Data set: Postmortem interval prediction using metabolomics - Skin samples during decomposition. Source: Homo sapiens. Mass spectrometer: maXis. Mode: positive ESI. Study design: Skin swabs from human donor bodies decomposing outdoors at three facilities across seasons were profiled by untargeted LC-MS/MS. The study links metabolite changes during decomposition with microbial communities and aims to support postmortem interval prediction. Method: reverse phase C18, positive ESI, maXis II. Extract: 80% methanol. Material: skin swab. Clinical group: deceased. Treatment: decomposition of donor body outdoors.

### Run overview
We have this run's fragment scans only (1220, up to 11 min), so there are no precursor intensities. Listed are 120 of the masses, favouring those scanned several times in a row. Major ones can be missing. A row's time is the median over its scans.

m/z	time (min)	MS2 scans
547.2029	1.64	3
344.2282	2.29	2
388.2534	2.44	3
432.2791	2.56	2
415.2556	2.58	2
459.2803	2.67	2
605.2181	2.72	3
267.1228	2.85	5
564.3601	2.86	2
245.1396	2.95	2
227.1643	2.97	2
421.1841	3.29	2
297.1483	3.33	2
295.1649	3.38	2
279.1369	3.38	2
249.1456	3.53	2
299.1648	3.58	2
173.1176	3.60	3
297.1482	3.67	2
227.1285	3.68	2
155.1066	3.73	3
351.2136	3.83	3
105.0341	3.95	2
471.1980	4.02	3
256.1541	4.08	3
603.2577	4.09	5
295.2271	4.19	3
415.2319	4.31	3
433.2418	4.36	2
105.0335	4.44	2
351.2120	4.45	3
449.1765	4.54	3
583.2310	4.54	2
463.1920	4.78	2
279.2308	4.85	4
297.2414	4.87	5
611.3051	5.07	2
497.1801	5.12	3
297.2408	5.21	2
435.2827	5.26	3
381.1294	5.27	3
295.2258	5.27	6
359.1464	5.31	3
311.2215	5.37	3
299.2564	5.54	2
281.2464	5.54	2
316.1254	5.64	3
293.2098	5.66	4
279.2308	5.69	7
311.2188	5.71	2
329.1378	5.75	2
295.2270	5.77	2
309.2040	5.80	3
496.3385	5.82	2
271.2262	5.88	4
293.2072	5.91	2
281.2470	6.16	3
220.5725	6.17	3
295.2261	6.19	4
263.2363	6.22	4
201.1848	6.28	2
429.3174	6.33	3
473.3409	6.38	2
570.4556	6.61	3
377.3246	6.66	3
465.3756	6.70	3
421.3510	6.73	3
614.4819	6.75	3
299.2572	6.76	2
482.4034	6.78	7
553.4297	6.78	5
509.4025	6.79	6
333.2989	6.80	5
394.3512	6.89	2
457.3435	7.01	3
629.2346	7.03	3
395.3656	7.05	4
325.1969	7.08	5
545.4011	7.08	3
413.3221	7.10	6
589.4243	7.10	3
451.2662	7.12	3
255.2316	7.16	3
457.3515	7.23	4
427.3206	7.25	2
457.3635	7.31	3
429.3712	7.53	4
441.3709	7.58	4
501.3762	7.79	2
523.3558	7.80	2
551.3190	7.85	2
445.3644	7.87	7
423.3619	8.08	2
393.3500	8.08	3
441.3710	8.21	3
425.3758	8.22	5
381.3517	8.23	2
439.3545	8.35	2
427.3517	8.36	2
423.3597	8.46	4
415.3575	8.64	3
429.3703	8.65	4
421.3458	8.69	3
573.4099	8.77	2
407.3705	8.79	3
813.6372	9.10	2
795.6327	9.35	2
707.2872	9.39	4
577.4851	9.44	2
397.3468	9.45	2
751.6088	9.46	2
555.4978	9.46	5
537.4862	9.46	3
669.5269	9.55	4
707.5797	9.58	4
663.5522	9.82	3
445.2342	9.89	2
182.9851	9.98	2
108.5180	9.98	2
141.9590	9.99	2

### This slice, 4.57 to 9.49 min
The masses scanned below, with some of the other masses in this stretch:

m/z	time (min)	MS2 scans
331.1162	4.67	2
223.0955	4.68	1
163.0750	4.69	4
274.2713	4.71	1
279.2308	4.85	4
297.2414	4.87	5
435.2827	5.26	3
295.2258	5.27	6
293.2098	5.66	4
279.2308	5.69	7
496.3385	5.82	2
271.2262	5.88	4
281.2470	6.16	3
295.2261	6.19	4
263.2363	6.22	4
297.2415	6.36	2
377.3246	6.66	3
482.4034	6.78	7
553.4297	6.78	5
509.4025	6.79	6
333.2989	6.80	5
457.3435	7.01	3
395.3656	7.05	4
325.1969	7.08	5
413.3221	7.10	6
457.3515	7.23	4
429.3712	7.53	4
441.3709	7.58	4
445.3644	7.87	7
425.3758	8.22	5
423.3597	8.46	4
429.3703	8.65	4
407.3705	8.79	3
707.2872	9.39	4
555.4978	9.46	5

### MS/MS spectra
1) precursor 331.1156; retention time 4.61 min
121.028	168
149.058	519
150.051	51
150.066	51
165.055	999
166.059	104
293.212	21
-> C18H19O6+; most likely C18H18O6 as [M+H]+. No structure assigned. A better scan would help confirm this.
Assigned peaks:
121.028 C7H5O2+
165.055 C9H9O3+

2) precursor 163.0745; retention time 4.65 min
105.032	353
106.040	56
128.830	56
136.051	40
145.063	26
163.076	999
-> The ion is C10H11O2+. A better scan would help confirm this.
Assigned peaks:
105.032 C7H5O+ (loss of C3H6O)
163.076 C10H11O2+ (precursor)

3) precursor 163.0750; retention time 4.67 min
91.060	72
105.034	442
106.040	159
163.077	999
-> The ion is C10H11O2+. May be an in-source fragment.
Assigned peaks:
105.034 C7H5O+ (loss of C3H6O)
163.077 C10H11O2+ (precursor)

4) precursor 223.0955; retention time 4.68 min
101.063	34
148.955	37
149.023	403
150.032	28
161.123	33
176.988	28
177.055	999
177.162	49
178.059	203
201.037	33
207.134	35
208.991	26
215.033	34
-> [M+H]+ of C12H14O4, probably Diethyl phthalate, CCOC(=O)c1ccccc1C(=O)OCC. A better scan would help confirm this.
Assigned peaks:
149.023 C8H5O3+ (loss of C4H10O)
177.055 C10H9O3+ (loss of C2H6O)
Chance of each structure for C12H14O4 [M+H]+:
Diethyl phthalate, CCOC(=O)c1ccccc1C(=O)OCC 0.75
3,3-diethoxy-2-benzofuran-1-one, CCOC1(OCC)OC(=O)c2ccccc21 0.06
not listed 0.19

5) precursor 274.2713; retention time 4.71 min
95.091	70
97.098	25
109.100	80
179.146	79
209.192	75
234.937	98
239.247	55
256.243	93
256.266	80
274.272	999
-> Tentative composition C16H36NO2+. A better scan would help confirm this.

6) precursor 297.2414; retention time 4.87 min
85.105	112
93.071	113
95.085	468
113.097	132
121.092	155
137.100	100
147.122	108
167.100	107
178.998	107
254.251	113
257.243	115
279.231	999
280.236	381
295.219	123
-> The ion is C18H33O3+.
Assigned peaks:
93.071 C7H9+
95.085 C7H11+
113.097 C7H13O+
279.231 C18H31O2+ (loss of H2O)

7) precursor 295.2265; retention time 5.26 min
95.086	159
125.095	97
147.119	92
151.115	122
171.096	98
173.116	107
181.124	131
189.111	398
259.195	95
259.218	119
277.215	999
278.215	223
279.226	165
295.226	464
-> The ion is C18H31O3+.
Assigned peaks:
95.086 C7H11+
125.095 C8H13O+
173.116 C9H17O3+
277.215 C18H29O2+ (loss of H2O)

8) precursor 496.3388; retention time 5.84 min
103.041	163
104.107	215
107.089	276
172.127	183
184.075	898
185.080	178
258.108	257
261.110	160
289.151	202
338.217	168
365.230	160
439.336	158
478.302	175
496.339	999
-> [M+H]+ of LPC 16:0, C24H50NO7P (rule-based lipid annotation).
Assigned peaks:
104.107 C5H14NO+
258.108 C8H21NO6P+
496.339 C24H51NO7P+ (precursor)

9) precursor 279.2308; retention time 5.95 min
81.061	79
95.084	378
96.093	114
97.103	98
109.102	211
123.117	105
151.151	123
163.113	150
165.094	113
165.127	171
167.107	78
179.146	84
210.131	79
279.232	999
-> The ion is C18H31O2+.
Assigned peaks:
95.084 C7H11+
97.103 C7H13+
109.102 C8H13+
123.117 C9H15+
163.113 C11H15O+
165.127 C11H17O+
167.107 C10H15O2+
279.232 C18H31O2+ (precursor)

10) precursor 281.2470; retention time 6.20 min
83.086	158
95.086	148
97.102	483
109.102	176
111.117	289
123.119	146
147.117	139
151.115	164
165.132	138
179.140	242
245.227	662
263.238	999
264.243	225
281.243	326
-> The ion is C18H33O2+. Likely class: Fatty Acyls.
Assigned peaks:
83.086 C6H11+
95.086 C7H11+
97.102 C7H13+
109.102 C8H13+
111.117 C8H15+
147.117 C11H15+
245.227 C18H29+ (loss of 2 H2O)
263.238 C18H31O+ (loss of H2O)

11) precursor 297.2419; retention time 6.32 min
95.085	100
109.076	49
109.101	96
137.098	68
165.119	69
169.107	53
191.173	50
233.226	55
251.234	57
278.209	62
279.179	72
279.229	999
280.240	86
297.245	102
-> The ion is C18H33O3+.
Assigned peaks:
95.085 C7H11+
109.101 C8H13+
137.098 C9H13O+
233.226 C17H29+ (loss of CH2O2 + H2O)
279.229 C18H31O2+ (loss of H2O)
297.245 C18H33O3+ (precursor)

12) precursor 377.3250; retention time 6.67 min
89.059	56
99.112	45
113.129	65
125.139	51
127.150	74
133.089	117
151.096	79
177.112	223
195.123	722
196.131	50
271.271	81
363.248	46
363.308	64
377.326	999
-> C21H45O5+; most likely C21H44O5 as [M+H]+. No structure assigned. Likely class: Organooxygen compounds.
Assigned peaks:
127.150 C9H19+
151.096 C6H15O4+
195.123 C8H19O5+
363.308 C20H43O5+ (loss of CH2)
377.326 C21H45O5+ (precursor)
Chance of each structure for C21H44O5 [M+H]+:
2-[2-[2-(2-tridecoxyethoxy)ethoxy]ethoxy]ethanol, CCCCCCCCCCCCCOCCOCCOCCOCCO 0.38
1-[2-[2-[2-(2-hexoxyethoxy)ethoxy]ethoxy]ethoxy]heptane, CCCCCCCOCCOCCOCCOCCOCCCCCC 0.07
2-[2-[2-(2-tridecan-6-yloxyethoxy)ethoxy]ethoxy]ethanol, CCCCCCCC(CCCCC)OCCOCCOCCOCCO 0.07
2-[2-[2-(2-tridecan-5-yloxyethoxy)ethoxy]ethoxy]ethanol, CCCCCCCCC(CCCC)OCCOCCOCCOCCO 0.06
2-[2-[2-(2-tridecan-7-yloxyethoxy)ethoxy]ethoxy]ethanol, CCCCCCC(CCCCCC)OCCOCCOCCOCCO 0.05
not listed 0.37

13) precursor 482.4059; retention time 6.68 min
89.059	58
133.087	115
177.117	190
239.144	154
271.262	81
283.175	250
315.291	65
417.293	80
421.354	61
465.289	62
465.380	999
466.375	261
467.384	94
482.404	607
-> The ion is C25H56NO7+. Likely class: Organooxygen compounds.
Assigned peaks:
283.175 C12H27O7+
421.354 C23H49O6+ (loss of C2H7NO)
465.380 C25H53O7+ (loss of NH3)
466.375 C24H52NO7+ (loss of CH4)
482.404 C25H56NO7+ (precursor)

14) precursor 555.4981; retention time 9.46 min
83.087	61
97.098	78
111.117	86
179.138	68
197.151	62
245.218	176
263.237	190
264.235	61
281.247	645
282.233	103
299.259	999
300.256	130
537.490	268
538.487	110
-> The ion is C34H67O5+.
Assigned peaks:
111.117 C8H15+
263.237 C18H31O+
281.247 C18H33O2+
299.259 C18H35O3+
537.490 C34H65O4+ (loss of H2O)

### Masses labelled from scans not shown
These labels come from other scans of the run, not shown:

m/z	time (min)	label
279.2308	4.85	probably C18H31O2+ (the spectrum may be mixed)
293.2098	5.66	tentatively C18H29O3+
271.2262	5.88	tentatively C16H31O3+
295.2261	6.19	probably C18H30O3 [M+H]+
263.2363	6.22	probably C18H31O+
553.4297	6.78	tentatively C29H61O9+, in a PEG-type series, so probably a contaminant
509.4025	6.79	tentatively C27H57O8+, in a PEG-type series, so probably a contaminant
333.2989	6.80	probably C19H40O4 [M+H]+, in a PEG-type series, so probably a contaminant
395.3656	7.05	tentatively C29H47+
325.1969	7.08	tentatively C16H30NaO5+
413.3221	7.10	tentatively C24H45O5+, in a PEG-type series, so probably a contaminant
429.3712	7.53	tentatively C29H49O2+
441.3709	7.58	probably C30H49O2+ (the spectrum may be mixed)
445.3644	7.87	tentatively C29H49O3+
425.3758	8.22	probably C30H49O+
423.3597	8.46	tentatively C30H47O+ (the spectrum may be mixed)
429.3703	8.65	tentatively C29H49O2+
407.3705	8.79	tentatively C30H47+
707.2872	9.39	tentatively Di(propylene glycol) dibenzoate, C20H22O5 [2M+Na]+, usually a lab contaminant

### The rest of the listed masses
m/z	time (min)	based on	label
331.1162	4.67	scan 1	probably C18H18O6 [M+H]+
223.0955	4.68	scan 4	likely Diethyl phthalate, C12H14O4 [M+H]+, usually a lab contaminant
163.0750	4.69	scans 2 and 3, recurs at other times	probably C10H11O2+ (perhaps background, or a peak's tail)
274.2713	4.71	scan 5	tentatively C16H36NO2+
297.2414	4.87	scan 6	C18H33O3+
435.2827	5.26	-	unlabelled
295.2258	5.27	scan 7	C18H31O3+
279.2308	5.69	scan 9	C18H31O2+
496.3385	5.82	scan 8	LPC 16:0, C24H50NO7P [M+H]+
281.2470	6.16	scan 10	C18H33O2+
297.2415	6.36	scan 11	C18H33O3+
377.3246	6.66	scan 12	probably C21H44O5 [M+H]+, in a PEG-type series, so probably a contaminant
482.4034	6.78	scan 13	C25H56NO7+, in a PEG-type series, so probably a contaminant
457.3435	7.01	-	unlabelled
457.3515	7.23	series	probably a PEG-type polymer or detergent, in a series with steps of C2H4O
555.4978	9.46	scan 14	C34H67O5+